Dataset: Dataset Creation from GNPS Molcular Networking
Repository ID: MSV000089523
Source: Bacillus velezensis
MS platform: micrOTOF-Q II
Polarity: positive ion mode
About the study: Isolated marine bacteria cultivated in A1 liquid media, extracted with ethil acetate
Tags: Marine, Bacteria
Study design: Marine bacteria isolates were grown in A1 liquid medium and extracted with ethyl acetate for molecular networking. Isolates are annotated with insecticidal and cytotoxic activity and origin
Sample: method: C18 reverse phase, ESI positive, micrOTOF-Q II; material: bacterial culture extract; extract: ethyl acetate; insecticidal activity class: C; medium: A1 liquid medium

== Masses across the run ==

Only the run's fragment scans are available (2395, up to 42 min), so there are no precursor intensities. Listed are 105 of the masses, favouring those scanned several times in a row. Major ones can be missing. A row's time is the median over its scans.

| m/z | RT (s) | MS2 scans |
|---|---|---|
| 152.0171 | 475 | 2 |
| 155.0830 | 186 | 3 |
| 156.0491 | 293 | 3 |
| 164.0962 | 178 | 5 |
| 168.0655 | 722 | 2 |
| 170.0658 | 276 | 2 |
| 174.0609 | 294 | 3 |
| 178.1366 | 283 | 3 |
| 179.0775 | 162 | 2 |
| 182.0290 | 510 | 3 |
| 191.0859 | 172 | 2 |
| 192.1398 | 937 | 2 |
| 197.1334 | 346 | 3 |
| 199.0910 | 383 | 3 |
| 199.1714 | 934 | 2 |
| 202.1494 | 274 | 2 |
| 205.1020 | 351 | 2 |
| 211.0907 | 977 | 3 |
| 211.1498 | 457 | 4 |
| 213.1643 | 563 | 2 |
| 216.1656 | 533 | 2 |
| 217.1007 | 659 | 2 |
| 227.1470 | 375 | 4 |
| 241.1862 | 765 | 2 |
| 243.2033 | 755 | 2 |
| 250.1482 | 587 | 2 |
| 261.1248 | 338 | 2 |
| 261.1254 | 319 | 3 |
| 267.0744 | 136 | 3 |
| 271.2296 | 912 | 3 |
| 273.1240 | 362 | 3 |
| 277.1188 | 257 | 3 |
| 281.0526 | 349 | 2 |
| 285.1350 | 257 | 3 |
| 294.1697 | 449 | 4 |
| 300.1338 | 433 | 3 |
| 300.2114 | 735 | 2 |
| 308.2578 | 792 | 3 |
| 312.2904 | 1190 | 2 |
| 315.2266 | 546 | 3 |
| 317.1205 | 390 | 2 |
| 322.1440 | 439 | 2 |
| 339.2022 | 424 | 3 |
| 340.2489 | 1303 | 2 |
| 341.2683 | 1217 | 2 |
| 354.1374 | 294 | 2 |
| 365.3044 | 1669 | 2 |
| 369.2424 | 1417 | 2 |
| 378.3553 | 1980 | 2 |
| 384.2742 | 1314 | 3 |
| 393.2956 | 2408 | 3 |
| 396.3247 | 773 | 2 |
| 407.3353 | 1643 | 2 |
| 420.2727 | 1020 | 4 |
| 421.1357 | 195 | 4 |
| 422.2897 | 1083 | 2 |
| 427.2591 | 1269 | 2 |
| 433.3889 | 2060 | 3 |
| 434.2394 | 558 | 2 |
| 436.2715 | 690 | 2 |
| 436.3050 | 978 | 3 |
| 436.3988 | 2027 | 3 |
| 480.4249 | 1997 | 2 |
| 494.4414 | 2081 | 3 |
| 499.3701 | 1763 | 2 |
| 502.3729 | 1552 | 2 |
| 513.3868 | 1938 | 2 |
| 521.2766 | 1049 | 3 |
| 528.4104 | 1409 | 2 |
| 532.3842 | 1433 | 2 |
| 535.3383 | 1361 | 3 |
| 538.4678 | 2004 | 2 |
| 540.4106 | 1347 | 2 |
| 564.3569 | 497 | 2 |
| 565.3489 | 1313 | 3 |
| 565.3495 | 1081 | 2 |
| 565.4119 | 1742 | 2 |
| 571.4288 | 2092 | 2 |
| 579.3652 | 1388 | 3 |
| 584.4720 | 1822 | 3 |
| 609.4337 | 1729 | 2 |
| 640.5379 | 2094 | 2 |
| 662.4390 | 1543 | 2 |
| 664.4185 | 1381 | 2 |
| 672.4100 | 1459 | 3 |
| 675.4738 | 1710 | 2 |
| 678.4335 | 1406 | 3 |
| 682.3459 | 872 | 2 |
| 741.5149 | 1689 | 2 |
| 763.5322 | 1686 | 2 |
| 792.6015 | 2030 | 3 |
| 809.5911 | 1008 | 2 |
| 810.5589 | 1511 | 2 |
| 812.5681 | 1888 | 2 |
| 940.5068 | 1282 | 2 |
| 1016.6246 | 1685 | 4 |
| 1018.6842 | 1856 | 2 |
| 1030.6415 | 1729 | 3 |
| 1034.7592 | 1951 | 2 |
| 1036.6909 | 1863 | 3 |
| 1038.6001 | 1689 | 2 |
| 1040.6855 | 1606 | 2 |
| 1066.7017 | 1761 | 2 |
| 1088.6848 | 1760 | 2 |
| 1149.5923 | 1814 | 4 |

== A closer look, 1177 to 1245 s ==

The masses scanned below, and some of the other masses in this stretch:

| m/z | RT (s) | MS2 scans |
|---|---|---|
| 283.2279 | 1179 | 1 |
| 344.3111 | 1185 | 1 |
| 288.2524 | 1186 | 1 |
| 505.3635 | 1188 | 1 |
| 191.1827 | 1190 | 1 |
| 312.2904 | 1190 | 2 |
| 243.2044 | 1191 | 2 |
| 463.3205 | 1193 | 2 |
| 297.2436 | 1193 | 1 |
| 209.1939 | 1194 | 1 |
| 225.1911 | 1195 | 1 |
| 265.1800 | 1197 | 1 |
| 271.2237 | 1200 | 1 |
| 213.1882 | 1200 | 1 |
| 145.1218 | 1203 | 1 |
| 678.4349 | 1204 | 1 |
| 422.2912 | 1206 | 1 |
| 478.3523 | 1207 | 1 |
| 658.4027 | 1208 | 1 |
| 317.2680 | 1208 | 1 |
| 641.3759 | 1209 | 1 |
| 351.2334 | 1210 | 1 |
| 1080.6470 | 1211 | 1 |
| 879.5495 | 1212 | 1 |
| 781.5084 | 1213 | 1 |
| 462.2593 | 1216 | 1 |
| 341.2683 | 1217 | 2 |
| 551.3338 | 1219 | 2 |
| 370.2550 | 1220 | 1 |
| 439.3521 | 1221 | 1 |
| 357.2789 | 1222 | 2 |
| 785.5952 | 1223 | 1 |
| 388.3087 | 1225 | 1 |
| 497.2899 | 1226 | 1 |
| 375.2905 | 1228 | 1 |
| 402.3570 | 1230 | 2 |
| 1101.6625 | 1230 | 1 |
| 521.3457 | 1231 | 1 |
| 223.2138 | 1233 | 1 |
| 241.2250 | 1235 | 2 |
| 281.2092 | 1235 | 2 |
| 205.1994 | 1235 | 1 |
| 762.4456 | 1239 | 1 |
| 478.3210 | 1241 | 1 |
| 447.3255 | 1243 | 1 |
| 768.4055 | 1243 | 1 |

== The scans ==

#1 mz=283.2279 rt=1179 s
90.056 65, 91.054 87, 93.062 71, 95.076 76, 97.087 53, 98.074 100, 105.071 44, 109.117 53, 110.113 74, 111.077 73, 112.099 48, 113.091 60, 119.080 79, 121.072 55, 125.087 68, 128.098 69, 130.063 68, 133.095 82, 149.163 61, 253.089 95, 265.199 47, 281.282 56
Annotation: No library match. No formula scored well.

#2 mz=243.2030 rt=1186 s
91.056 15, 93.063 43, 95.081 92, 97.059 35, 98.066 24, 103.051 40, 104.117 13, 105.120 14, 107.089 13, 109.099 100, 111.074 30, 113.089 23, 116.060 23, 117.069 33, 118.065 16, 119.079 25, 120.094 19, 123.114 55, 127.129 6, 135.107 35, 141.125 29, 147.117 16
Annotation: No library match. No formula scored well. By mass alone: 119.079 C4H11N2O2+.

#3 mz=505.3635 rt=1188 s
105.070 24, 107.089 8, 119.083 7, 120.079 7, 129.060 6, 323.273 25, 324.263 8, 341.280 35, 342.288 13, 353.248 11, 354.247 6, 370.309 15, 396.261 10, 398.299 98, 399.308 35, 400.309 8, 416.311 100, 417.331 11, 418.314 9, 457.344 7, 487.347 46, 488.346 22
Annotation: Tentatively CC(NC1CCC2(C)C(CCC3C2CCC2(C)C(C(C)CCC(=O)NCC(=O)O)CCC32)C1)C(=O)O (C29H48N2O5, [M+H]+).
Fragment ions: 105.070 C8H9+; 120.079 C8H10N+; 323.273 C24H35+; 370.309 C25H40NO+; 399.308 C23H43O5+; 416.311 C26H42NO3+ (C3H7NO2 lost); 457.344 C28H45N2O3+ (CH4O2 lost); 487.347 C29H47N2O4+ (H2O lost)
Chance of each structure for C29H48N2O5 [M+H]+: CC(NC1CCC2(C)C(CCC3C2CCC2(C)C(C(C)CCC(=O)NCC(=O)O)CCC32)C1)C(=O)O (0.50); CC(NC(=O)CNC(=O)CCC(C)C1CCC2C3CCC4CC(O)CCC4(C)C3CCC12C)C(=O)O (in silico) (0.08); none of these (0.42)

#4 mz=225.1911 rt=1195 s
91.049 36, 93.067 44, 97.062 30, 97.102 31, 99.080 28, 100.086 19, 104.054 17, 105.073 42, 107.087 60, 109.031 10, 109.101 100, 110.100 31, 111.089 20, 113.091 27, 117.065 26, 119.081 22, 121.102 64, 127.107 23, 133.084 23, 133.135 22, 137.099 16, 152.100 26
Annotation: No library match. No formula scored well.

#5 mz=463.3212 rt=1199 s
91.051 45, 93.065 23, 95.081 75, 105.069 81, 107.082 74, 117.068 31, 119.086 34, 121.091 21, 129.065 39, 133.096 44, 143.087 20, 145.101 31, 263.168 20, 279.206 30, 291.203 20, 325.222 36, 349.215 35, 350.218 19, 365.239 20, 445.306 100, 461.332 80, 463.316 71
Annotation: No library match. No formula scored well. Precursor loses H2O to 445.306.

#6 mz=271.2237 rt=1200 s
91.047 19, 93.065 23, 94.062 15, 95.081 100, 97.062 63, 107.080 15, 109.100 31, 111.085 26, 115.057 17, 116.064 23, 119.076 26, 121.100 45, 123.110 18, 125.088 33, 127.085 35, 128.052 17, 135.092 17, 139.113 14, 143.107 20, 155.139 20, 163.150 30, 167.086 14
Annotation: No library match. No formula scored well.

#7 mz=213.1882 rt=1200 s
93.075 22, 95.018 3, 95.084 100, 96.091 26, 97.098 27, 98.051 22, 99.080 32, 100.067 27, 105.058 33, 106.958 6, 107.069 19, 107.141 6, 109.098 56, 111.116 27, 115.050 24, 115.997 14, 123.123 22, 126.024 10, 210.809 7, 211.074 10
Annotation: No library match. No formula scored well.

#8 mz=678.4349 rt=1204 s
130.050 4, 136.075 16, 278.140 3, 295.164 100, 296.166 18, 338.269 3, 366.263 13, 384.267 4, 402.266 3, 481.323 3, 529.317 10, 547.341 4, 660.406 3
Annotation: Likely formula C36H59N3O9 ([M+H]+, ion C36H60N3O9+). Likely class: Polypeptides.
Fragment ions: 130.050 C5H8NO3+; 136.075 C8H10NO+; 366.263 C21H36NO4+; 529.317 C31H45O7+

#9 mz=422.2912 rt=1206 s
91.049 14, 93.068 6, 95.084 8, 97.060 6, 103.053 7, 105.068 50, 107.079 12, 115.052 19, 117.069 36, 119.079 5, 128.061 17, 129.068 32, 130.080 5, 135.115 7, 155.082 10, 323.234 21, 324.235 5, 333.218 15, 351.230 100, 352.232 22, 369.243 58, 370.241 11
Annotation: Likely formula C24H36O5 ([M+NH4]+, ion C24H40NO5+).
Fragment ions: 93.068 C7H9+; 95.084 C7H11+; 103.053 C8H7+; 105.068 C8H9+; 115.052 C9H7+; 117.069 C9H9+; 129.068 C10H9+; 135.115 C10H15+; 323.234 C23H31O+; 333.218 C24H29O+; 351.230 C24H31O2+; 369.243 C24H33O3+ (2 H2O + NH3 lost)

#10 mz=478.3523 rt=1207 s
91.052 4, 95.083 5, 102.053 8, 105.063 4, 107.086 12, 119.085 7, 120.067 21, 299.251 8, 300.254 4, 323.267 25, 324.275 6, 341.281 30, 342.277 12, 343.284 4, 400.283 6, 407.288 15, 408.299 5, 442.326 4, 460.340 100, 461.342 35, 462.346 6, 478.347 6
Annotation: [M+H]+ of C28H47NO5; a weak lead is threoninolithocholic acid, CC(O)C(NC(=O)CCC(C)C1CCC2C3CCC4CC(O)CCC4(C)C3CCC12C)C(=O)O or something close to it.
Fragment ions: 91.052 C7H7+; 102.053 C4H8NO2+; 107.086 C8H11+; 119.085 C9H11+; 120.067 C4H10NO3+; 341.281 C24H37O+; 342.277 C23H36NO+; 400.283 C25H38NO3+; 407.288 C28H39O2+; 442.326 C28H44NO3+ (2 H2O lost); 460.340 C28H46NO4+ (H2O lost); 478.347 C28H48NO5+ precursor
Chance of each structure for C28H47NO5 [M+H]+: threoninolithocholic acid, CC(O)C(NC(=O)CCC(C)C1CCC2C3CCC4CC(O)CCC4(C)C3CCC12C)C(=O)O (0.35); none of these (0.65)

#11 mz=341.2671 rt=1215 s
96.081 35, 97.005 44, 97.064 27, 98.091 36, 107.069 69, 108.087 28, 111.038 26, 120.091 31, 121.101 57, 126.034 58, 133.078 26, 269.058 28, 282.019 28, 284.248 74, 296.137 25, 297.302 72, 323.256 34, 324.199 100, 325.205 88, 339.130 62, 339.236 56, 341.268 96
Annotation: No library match. No formula scored well. Precursor loses H2O to 323.256. By mass alone: 121.101 C9H13+, 107.069 C4H11O3+, 96.081 C6H10N+.

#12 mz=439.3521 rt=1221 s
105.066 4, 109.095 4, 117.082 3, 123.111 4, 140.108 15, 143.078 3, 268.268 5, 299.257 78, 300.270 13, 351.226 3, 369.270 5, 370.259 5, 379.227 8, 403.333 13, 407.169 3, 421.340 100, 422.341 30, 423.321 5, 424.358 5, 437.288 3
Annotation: Best ion formula, uncertain: C25H47N2O4+.
Fragment ions: 105.066 C3H9N2O2+; 140.108 C8H14NO+; 299.257 C18H35O3+; 369.270 C20H37N2O4+ (C5H10 lost); 403.333 C25H43N2O2+ (2 H2O lost); 421.340 C25H45N2O3+ (H2O lost); 423.321 C24H43N2O4+ (CH4 lost)

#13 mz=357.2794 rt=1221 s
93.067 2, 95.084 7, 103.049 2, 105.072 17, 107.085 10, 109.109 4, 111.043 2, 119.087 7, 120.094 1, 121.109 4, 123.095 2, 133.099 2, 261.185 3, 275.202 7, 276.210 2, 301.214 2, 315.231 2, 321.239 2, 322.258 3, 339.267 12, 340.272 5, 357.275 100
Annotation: Best ion formula, uncertain: C24H37O2+.
Fragment ions: 95.084 C7H11+; 107.085 C8H11+; 111.043 C6H7O2+; 133.099 C10H13+; 261.185 C17H25O2+ (C7H12 lost); 275.202 C18H27O2+ (C6H10 lost); 301.214 C20H29O2+ (C4H8 lost); 315.231 C21H31O2+ (C3H6 lost); 339.267 C24H35O+ (H2O lost); 357.275 C24H37O2+ precursor

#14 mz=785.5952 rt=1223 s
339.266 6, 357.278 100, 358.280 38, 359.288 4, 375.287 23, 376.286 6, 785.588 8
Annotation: Composition C48H81O8+; not identified further. Likely class: Steroids and steroid derivatives.
Fragment ions: 339.266 C24H35O+; 357.278 C24H37O2+; 375.287 C24H39O3+; 785.588 C48H81O8+ precursor

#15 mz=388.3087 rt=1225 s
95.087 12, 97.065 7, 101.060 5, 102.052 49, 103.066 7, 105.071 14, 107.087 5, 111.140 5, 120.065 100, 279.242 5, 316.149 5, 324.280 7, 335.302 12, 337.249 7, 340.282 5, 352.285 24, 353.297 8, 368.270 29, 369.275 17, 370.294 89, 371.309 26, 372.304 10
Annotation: Best ion formula, uncertain: C21H42NO5+.
Fragment ions: 95.087 C7H11+; 97.065 C6H9O+; 101.060 C5H9O2+; 105.071 C8H9+; 120.065 C4H10NO3+; 340.282 C20H38NO3+ (CH4O2 lost); 352.285 C21H38NO3+ (2 H2O lost); 370.294 C21H40NO4+ (H2O lost)
Chance of each structure for C21H41NO5 [M+H]+: CCCCCCCCCCCCCCC(O)CC(=O)NC(C(=O)O)C(C)O (in silico) (0.11); none of these (0.89)

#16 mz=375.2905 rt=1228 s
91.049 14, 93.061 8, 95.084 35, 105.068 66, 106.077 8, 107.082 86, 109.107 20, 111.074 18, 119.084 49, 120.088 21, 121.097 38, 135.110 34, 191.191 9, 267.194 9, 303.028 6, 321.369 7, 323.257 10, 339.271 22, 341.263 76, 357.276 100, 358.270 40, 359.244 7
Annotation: Composition C24H39O3+; not identified further. Some main peaks are unassigned, so the spectrum may be mixed.

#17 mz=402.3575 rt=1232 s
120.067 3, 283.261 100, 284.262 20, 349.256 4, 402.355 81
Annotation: [M]+ of C23H48NO4; a weak lead is 2-hexadecanoyloxyethyl-bis(2-hydroxyethyl)-methylazanium, CCCCCCCCCCCCCCCC(=O)OCC[N+](C)(CCO)CCO or something close to it. This scan alone may not settle the call.
Fragment ions: 283.261 C18H35O2+; 402.355 C23H48NO4+ precursor

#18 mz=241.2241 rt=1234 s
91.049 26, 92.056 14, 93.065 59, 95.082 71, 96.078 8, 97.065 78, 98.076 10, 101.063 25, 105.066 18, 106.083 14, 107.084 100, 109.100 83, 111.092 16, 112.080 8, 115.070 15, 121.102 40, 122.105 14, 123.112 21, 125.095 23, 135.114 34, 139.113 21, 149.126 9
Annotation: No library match. No formula scored well.

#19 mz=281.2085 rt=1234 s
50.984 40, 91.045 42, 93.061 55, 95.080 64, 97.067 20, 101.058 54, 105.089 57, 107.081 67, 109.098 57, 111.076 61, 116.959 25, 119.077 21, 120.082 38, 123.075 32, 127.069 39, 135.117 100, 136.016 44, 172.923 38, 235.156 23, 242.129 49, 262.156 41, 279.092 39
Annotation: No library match. No formula scored well. By mass alone: 135.117 C10H15+, 105.089 C5H13O2+.

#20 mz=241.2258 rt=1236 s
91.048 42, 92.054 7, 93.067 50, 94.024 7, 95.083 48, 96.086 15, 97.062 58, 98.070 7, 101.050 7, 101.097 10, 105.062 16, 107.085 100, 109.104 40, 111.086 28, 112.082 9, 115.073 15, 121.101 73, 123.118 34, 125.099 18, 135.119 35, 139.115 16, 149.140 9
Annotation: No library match. No formula scored well.

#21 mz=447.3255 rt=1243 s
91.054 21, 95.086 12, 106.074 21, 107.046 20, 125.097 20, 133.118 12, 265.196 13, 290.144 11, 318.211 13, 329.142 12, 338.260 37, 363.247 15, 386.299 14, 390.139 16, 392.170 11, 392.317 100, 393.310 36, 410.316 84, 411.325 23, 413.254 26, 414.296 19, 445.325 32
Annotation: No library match. No formula scored well. By mass alone: 95.086 C7H11+.

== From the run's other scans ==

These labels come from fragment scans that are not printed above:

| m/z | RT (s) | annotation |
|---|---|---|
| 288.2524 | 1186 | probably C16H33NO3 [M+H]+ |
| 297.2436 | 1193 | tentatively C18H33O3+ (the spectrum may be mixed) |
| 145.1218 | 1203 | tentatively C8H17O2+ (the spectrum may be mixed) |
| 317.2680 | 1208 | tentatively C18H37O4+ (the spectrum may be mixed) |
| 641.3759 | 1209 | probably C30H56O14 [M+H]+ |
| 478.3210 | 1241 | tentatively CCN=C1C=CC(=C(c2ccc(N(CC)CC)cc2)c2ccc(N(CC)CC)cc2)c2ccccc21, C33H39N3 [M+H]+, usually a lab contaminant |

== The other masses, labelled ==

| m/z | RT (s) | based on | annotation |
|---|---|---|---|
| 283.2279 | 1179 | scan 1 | unlabelled |
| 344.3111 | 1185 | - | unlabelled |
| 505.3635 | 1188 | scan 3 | tentatively CC(NC1CCC2(C)C(CCC3C2CCC2(C)C(C(C)CCC(=O)NCC(=O)O)CCC32)C1)C(=O)O, C29H48N2O5 [M+H]+ |
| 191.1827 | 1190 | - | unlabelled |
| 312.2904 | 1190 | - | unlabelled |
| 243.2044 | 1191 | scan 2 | unlabelled |
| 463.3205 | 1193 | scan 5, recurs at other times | unlabelled (perhaps background, or a peak's tail) |
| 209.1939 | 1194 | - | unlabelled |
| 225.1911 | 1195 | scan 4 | unlabelled |
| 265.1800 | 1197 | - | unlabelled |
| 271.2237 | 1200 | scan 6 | unlabelled |
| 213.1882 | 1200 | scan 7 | unlabelled |
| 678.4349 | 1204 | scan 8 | probably C36H59N3O9 [M+H]+ |
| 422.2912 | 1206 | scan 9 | probably C24H36O5 [M+NH4]+ |
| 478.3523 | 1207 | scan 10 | tentatively threoninolithocholic acid or an isomer, C28H47NO5 [M+H]+ |
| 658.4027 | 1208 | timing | probably [M+NH4]+ of the molecule that gives 641.3759 (C30H56O14) |
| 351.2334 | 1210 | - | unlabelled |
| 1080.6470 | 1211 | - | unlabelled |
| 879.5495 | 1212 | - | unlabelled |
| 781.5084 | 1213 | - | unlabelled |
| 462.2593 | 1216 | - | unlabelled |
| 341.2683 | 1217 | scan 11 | unlabelled |
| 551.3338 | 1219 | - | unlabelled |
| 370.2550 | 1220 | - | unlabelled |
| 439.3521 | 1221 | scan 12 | tentatively C25H47N2O4+ |
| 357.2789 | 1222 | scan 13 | tentatively C24H37O2+ |
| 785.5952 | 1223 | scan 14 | C48H81O8+ |
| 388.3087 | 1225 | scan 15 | tentatively C21H42NO5+ |
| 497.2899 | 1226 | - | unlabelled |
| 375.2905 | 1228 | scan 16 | probably C24H39O3+ (the spectrum may be mixed) |
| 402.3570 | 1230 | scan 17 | tentatively 2-hexadecanoyloxyethyl-bis(2-hydroxyethyl)-methylazanium or an isomer, C23H48NO4 [M]+, usually a lab contaminant |
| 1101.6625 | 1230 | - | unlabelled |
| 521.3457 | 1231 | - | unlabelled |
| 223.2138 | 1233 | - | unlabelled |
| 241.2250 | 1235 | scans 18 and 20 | unlabelled |
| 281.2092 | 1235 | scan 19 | unlabelled |
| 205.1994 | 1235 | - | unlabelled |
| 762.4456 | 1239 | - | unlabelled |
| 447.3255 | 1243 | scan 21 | unlabelled |
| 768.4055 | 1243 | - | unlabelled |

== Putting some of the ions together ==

- At 1209 s, 2 masses probably come from one molecule, C30H56O14: 641.3759 [M+H]+ and 658.4027 [M+NH4]+.